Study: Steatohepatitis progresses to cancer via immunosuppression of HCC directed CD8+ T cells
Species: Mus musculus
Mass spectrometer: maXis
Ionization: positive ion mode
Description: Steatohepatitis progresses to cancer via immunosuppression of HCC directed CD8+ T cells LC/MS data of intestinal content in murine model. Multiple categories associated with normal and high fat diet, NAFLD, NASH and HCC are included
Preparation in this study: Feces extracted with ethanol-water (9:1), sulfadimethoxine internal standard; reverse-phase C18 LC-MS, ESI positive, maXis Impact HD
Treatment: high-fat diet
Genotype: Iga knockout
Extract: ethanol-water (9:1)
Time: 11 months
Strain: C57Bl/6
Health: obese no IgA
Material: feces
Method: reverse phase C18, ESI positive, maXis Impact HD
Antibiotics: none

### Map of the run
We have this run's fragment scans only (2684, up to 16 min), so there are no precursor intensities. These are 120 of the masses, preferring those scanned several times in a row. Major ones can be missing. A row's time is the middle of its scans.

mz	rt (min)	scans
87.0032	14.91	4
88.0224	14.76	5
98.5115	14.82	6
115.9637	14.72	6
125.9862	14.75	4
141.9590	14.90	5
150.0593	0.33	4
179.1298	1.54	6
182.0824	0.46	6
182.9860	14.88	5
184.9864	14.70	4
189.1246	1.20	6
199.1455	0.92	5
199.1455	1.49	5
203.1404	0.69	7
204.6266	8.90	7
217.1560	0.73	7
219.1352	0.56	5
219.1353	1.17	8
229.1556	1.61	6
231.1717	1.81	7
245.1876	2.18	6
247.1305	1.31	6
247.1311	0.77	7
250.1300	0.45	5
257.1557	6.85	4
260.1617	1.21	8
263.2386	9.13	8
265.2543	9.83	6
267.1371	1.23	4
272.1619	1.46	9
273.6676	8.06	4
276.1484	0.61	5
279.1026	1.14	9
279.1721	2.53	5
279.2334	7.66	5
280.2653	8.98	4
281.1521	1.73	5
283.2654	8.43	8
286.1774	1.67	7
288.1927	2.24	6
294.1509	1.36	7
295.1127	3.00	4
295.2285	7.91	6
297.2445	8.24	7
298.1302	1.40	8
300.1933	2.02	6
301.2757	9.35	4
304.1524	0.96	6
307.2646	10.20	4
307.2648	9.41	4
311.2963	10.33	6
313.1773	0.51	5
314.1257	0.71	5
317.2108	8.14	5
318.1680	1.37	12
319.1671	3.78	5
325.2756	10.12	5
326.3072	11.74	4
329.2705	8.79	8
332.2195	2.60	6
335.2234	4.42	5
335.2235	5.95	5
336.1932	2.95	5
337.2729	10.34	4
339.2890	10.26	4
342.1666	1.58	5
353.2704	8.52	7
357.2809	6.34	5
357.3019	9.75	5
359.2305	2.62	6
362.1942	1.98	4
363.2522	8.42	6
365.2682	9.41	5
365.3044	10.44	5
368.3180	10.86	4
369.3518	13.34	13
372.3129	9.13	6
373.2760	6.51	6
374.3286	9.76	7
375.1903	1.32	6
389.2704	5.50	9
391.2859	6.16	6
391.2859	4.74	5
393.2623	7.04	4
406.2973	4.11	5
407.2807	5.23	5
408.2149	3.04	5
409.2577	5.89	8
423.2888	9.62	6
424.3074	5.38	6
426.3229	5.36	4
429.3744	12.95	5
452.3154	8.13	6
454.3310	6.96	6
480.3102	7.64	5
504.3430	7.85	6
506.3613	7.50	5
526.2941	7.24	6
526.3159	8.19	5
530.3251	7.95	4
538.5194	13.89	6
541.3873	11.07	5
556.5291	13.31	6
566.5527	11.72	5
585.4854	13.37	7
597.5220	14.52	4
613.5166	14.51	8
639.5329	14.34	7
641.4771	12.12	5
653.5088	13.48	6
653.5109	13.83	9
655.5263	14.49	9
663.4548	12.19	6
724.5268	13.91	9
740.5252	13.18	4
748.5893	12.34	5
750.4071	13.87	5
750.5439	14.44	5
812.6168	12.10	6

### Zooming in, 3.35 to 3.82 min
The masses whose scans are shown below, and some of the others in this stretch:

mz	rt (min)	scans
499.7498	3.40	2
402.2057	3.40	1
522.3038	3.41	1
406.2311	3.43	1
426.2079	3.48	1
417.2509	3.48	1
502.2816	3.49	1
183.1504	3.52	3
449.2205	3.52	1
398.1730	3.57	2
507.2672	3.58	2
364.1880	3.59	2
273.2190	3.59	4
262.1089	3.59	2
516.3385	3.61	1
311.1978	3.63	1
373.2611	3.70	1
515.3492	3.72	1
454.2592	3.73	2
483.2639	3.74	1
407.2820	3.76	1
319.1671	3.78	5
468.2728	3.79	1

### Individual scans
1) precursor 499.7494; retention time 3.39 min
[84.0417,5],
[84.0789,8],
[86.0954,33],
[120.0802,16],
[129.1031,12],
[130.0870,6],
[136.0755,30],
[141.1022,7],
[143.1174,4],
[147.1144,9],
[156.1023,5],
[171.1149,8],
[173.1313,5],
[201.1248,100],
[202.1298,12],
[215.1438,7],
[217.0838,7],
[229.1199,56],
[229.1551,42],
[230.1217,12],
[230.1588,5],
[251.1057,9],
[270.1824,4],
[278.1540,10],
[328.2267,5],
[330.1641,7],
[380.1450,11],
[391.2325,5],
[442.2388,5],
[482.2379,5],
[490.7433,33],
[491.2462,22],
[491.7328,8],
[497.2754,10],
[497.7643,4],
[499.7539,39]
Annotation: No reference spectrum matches. No formula scored well. Small ions: 156.1023 C8H14NO2+, 130.0870 C6H12NO2+, 129.1031 C6H13N2O+, 120.0802 C8H10N+.

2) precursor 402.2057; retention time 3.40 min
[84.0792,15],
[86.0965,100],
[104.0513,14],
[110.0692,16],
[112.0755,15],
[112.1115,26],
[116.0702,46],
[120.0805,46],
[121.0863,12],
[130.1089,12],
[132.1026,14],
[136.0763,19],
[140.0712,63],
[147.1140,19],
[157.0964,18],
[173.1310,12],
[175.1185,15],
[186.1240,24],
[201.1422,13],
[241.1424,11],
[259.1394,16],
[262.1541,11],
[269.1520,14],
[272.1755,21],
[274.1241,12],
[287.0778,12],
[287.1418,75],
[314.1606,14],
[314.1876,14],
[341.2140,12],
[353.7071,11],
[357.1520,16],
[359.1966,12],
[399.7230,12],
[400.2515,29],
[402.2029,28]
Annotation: C21H28N3O5+; most likely C21H27N3O5 as [M+H]+. No structure assigned. A better scan would help confirm this. Estimated probability 0.76.
Annotated peaks: 86.0965 C5H12N+; 112.0755 C6H10NO+; 112.1115 C7H14N+; 116.0702 C5H10NO2+; 120.0805 C8H10N+; 132.1026 C6H14NO2+; 136.0763 C8H10NO+; 140.0712 C7H10NO2+; 157.0964 C7H13N2O2+; 186.1240 C8H16N3O2+; 262.1541 C14H20N3O2+; 269.1520 C16H19N3O+•; 272.1755 C16H22N3O+; 274.1241 C19H16NO+; 287.0778 C15H13NO5+•; 287.1418 C19H17N3+•; 359.1966 C20H27N2O4+ loss of HNCO; 402.2029 C21H28N3O5+ precursor

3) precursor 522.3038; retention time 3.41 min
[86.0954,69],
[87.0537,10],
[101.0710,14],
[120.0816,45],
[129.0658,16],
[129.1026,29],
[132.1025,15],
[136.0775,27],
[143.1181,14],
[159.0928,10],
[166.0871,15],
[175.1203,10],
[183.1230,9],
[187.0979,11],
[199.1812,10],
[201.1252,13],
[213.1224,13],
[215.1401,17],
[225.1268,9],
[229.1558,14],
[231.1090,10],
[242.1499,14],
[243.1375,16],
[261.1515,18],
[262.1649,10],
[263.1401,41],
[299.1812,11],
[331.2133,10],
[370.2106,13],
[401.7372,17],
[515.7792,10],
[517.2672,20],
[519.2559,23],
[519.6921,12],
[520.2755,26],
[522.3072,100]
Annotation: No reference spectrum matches. No formula scored well. Small ions: 166.0871 C9H12NO2+, 143.1181 C7H15N2O+, 132.1025 C6H14NO2+, 129.1026 C6H13N2O+, 129.0658 C5H9N2O2+, 120.0816 C8H10N+, 101.0710 C4H9N2O+.

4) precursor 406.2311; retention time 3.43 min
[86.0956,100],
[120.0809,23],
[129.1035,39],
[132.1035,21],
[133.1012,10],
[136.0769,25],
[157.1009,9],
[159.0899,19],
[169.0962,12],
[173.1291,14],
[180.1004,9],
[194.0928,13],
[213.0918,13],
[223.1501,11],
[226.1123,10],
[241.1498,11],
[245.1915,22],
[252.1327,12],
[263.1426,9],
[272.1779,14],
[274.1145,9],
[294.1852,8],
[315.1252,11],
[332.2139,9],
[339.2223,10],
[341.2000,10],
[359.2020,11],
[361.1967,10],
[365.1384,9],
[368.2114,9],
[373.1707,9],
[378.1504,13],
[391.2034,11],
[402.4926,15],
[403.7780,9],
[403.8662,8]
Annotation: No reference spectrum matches. No formula scored well. Small ions: 157.1009 C12H13+, 133.1012 C10H13+, 120.0809 C8H10N+, 86.0956 C5H12N+.

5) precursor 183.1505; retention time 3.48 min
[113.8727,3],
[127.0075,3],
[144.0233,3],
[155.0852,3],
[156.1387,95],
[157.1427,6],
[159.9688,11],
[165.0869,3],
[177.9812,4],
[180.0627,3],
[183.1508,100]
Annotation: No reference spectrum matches. No formula scored well. Precursor loses HCN to 156.1387. Small ions: 156.1387 C9H18NO+.

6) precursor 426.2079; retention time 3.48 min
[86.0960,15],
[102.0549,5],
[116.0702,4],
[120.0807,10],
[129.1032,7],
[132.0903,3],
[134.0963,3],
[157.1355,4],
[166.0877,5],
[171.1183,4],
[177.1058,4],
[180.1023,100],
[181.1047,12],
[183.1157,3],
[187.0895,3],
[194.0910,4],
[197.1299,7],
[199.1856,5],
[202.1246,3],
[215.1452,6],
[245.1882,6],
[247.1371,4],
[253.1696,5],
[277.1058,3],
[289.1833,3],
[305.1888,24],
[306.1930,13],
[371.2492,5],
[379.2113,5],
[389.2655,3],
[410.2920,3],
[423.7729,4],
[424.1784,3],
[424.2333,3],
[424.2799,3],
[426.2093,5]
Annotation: Ion formula probably C20H32N3O5S+. Estimated probability 0.54.
Annotated peaks: 86.0960 C5H12N+; 102.0549 C4H8NO2+; 120.0807 C8H10N+; 129.1032 C6H13N2O+; 177.1058 C7H17N2OS+; 180.1023 C10H14NO2+; 253.1696 C17H21N2+; 305.1888 C14H29N2O3S+; 306.1930 C17H26N2O3+•; 426.2093 C20H32N3O5S+ precursor

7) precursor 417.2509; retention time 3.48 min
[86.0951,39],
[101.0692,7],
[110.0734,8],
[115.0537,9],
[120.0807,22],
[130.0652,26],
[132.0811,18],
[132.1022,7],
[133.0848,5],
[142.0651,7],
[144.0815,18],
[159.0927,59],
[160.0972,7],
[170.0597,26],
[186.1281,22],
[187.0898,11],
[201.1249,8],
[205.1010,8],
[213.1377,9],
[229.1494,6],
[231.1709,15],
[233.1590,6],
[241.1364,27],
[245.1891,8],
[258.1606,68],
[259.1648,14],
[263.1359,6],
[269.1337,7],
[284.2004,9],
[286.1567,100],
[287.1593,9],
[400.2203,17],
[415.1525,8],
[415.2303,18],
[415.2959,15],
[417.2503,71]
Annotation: C22H33N4O4+; most likely C22H32N4O4 as [M+H]+. No structure assigned. Estimated probability 0.93.
Chance of each structure for C22H32N4O4 [M+H]+: CC(C)CC(NC(=O)C(NC(=O)C(N)Cc1c[nH]c2ccccc12)C(C)C)C(=O)O, p=0.14; CCC(C)C(NC(=O)C(NC(=O)C(N)Cc1c[nH]c2ccccc12)C(C)C)C(=O)O, p=0.10; something else, p=0.76
Annotated peaks: 115.0537 C9H7+; 120.0807 C8H10N+; 130.0652 C9H8N+; 132.0811 C9H10N+; 132.1022 C6H14NO2+; 142.0651 C10H8N+; 144.0815 C10H10N+; 159.0927 C10H11N2+; 170.0597 C11H8NO+; 186.1281 C13H16N+; 205.1010 C16H13+; 213.1377 C14H17N2+; 231.1709 C11H23N2O3+; 245.1891 C17H25O+; 258.1606 C15H20N3O+; 284.2004 C19H26NO+; 417.2503 C22H33N4O4+ precursor

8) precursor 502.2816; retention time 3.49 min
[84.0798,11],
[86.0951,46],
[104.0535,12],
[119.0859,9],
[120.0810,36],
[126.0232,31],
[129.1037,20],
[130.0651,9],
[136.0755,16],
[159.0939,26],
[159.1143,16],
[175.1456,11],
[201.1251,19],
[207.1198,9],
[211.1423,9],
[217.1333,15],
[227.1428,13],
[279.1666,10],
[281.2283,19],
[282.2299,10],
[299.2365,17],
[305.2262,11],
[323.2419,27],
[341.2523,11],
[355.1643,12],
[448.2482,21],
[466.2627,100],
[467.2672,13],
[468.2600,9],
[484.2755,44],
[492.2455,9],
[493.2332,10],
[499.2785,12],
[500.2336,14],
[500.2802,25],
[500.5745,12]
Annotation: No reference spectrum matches. No formula scored well. Precursor loses 3 H2O to 448.2482. Small ions: 130.0651 C9H8N+, 120.0810 C8H10N+, 119.0859 C9H11+.

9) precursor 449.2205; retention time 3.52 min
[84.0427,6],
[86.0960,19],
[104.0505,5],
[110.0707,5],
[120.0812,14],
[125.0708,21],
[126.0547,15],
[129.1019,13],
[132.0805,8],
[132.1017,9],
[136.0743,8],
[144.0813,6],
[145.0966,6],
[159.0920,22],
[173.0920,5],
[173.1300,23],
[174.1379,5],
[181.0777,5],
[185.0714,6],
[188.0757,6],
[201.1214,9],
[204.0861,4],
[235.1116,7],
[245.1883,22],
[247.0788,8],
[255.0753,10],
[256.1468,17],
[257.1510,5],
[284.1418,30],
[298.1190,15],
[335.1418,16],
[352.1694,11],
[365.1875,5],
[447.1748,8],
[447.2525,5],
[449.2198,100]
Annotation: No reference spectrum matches. No formula scored well. Small ions: 173.0920 C7H13N2O3+, 159.0920 C10H11N2+, 145.0966 C6H13N2O2+, 144.0813 C10H10N+, 132.0805 C9H10N+, 120.0812 C8H10N+, 110.0707 C5H8N3+, 86.0960 C5H12N+.

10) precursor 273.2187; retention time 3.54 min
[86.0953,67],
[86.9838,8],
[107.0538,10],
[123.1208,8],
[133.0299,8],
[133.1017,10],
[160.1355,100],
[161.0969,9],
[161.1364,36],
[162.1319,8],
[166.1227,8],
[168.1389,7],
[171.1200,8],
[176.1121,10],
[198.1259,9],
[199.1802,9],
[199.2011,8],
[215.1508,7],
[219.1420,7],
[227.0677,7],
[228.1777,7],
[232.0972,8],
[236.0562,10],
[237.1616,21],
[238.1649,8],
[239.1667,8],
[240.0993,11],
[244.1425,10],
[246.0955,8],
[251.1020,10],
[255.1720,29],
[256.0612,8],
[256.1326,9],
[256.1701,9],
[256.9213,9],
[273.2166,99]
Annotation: The ion is C14H29N2O3+. A better scan would help confirm this. Some main peaks are unassigned, so the spectrum may be mixed.

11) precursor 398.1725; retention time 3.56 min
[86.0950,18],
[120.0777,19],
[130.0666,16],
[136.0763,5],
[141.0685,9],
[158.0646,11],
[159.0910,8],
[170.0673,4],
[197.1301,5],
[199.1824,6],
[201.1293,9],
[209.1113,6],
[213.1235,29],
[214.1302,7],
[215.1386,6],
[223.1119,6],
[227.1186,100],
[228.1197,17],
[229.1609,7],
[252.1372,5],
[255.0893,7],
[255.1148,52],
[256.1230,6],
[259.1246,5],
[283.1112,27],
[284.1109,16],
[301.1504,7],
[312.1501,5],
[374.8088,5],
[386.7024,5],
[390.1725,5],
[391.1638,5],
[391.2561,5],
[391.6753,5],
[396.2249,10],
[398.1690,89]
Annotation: C21H24N3O5+; most likely C21H23N3O5 as [M+H]+. No structure assigned. Estimated probability 0.88. Class: Carboxylic acids and derivatives. A better scan would help confirm this.
Annotated peaks: 136.0763 C8H10NO+; 159.0910 C10H11N2+; 213.1235 C10H17N2O3+; 223.1119 C16H15O+; 227.1186 C14H15N2O+; 252.1372 C17H18NO+; 283.1112 C19H13N3+•; 398.1690 C21H24N3O5+ precursor

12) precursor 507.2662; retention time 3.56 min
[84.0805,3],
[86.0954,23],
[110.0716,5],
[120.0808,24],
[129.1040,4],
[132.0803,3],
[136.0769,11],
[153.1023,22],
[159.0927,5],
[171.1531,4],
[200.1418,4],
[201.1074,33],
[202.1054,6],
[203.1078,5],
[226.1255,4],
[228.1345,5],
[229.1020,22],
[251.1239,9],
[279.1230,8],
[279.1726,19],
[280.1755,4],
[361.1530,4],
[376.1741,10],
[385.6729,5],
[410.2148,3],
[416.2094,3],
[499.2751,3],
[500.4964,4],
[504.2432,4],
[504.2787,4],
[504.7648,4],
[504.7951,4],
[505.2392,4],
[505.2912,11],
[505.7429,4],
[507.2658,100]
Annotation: Ion formula probably C25H39N4O5S+. A better scan would help confirm this. Estimated probability 0.74.
Annotated peaks: 84.0805 C5H10N+; 110.0716 C5H8N3+; 120.0808 C8H10N+; 132.0803 C9H10N+; 153.1023 C8H13N2O+; 159.0927 C10H11N2+; 203.1078 C13H15O2+; 226.1255 C12H20NOS+; 228.1345 C10H18N3O3+; 229.1020 C18H13+; 279.1230 C15H19O5+; 279.1726 C12H27N2O3S+; 361.1530 C14H25N4O5S+; 376.1741 C24H26NOS+; 507.2658 C25H39N4O5S+ precursor

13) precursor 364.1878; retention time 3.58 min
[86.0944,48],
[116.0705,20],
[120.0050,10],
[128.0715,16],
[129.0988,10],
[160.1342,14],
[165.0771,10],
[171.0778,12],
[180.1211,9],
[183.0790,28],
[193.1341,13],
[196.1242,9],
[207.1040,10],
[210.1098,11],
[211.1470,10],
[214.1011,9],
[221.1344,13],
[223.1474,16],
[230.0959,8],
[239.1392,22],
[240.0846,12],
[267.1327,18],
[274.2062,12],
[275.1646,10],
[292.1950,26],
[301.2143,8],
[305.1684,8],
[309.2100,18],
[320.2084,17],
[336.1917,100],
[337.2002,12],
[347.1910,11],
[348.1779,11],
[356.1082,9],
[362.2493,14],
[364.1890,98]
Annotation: Ion formula probably C18H26N3O5+. A better scan would help confirm this. Estimated probability 0.88.
Annotated peaks: 116.0705 C5H10NO2+; 128.0715 C6H10NO2+; 160.1342 C8H18NO2+; 183.0790 C11H9N3+•; 193.1341 C11H17N2O+; 211.1470 C16H19+; 223.1474 C17H19+; 230.0959 C17H12N+; 239.1392 C12H19N2O3+; 267.1327 C13H19N2O4+ loss of C5H7NO; 275.1646 C17H23O3+ loss of CH3N3O2; 336.1917 C17H26N3O4+ loss of CO; 364.1890 C18H26N3O5+ precursor

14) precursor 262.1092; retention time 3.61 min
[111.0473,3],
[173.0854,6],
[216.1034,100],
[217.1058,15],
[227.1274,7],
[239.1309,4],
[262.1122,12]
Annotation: The ion is C14H16NO4+. A better scan would help confirm this.

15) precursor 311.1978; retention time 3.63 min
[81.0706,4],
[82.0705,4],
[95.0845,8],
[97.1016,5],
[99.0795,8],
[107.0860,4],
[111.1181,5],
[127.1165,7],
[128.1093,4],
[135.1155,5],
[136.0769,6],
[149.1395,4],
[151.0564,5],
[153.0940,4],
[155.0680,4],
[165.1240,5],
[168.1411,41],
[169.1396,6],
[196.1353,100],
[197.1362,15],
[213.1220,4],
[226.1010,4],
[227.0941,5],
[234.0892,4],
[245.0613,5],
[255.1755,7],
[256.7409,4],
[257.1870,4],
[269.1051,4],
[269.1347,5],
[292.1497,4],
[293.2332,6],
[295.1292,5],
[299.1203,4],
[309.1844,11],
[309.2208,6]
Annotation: Ion formula probably C16H27N2O4+. Some main peaks are unassigned, so the spectrum may be mixed.

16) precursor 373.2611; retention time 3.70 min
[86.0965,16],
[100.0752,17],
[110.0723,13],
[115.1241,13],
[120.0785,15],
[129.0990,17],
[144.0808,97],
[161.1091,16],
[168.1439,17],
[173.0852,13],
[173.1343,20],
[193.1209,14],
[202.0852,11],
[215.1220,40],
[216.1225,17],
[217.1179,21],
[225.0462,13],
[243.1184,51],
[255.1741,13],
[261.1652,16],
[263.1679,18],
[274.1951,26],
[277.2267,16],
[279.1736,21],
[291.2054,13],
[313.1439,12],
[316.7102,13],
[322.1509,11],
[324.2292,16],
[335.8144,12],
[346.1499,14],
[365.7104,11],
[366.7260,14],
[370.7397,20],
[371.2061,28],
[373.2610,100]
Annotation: The ion is C21H33N4O2+. A better scan would help confirm this.

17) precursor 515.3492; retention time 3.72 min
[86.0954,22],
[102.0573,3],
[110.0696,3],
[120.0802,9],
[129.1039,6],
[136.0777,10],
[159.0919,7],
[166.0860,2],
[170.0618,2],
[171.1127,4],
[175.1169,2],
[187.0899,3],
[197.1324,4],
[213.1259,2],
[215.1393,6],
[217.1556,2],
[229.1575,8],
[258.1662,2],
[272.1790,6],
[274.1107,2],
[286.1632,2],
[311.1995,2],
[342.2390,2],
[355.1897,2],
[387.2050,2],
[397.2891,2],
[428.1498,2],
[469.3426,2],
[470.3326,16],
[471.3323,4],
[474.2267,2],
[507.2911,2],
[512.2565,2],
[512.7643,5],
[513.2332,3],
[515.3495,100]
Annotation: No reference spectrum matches. No formula scored well. Small ions: 159.0919 C10H11N2+, 120.0802 C8H10N+.

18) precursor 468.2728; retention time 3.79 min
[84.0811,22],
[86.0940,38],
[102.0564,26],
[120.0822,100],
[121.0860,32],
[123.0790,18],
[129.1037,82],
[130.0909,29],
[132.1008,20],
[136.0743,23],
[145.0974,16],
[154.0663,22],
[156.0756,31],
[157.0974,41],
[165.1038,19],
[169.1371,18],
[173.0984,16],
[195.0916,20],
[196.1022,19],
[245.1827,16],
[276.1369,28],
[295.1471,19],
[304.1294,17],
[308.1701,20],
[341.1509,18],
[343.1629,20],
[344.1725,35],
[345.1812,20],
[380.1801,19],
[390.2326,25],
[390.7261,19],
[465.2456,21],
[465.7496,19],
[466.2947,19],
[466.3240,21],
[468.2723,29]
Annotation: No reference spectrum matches. No formula scored well. Small ions: 145.0974 C6H13N2O2+, 84.0811 C5H10N+.

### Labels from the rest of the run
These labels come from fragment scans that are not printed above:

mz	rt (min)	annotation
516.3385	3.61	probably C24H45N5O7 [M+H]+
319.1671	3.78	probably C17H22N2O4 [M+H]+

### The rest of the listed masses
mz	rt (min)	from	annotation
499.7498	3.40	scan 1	unknown
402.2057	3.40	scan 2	probably C21H27N3O5 [M+H]+
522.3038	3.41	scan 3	unknown
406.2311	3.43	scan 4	unknown
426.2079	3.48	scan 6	tentatively C20H32N3O5S+
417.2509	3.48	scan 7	probably C22H32N4O4 [M+H]+
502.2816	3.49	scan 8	unknown
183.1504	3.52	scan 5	unknown
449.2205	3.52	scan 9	unknown
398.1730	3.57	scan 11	probably C21H23N3O5 [M+H]+
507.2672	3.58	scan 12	tentatively C25H39N4O5S+
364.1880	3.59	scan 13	tentatively C18H26N3O5+
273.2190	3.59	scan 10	probably C14H29N2O3+ (the spectrum may be mixed)
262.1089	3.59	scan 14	probably C14H16NO4+
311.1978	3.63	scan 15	tentatively C16H27N2O4+ (the spectrum may be mixed)
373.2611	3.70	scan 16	probably C21H33N4O2+
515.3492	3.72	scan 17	unknown
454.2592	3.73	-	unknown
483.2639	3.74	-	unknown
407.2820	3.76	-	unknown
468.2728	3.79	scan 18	unknown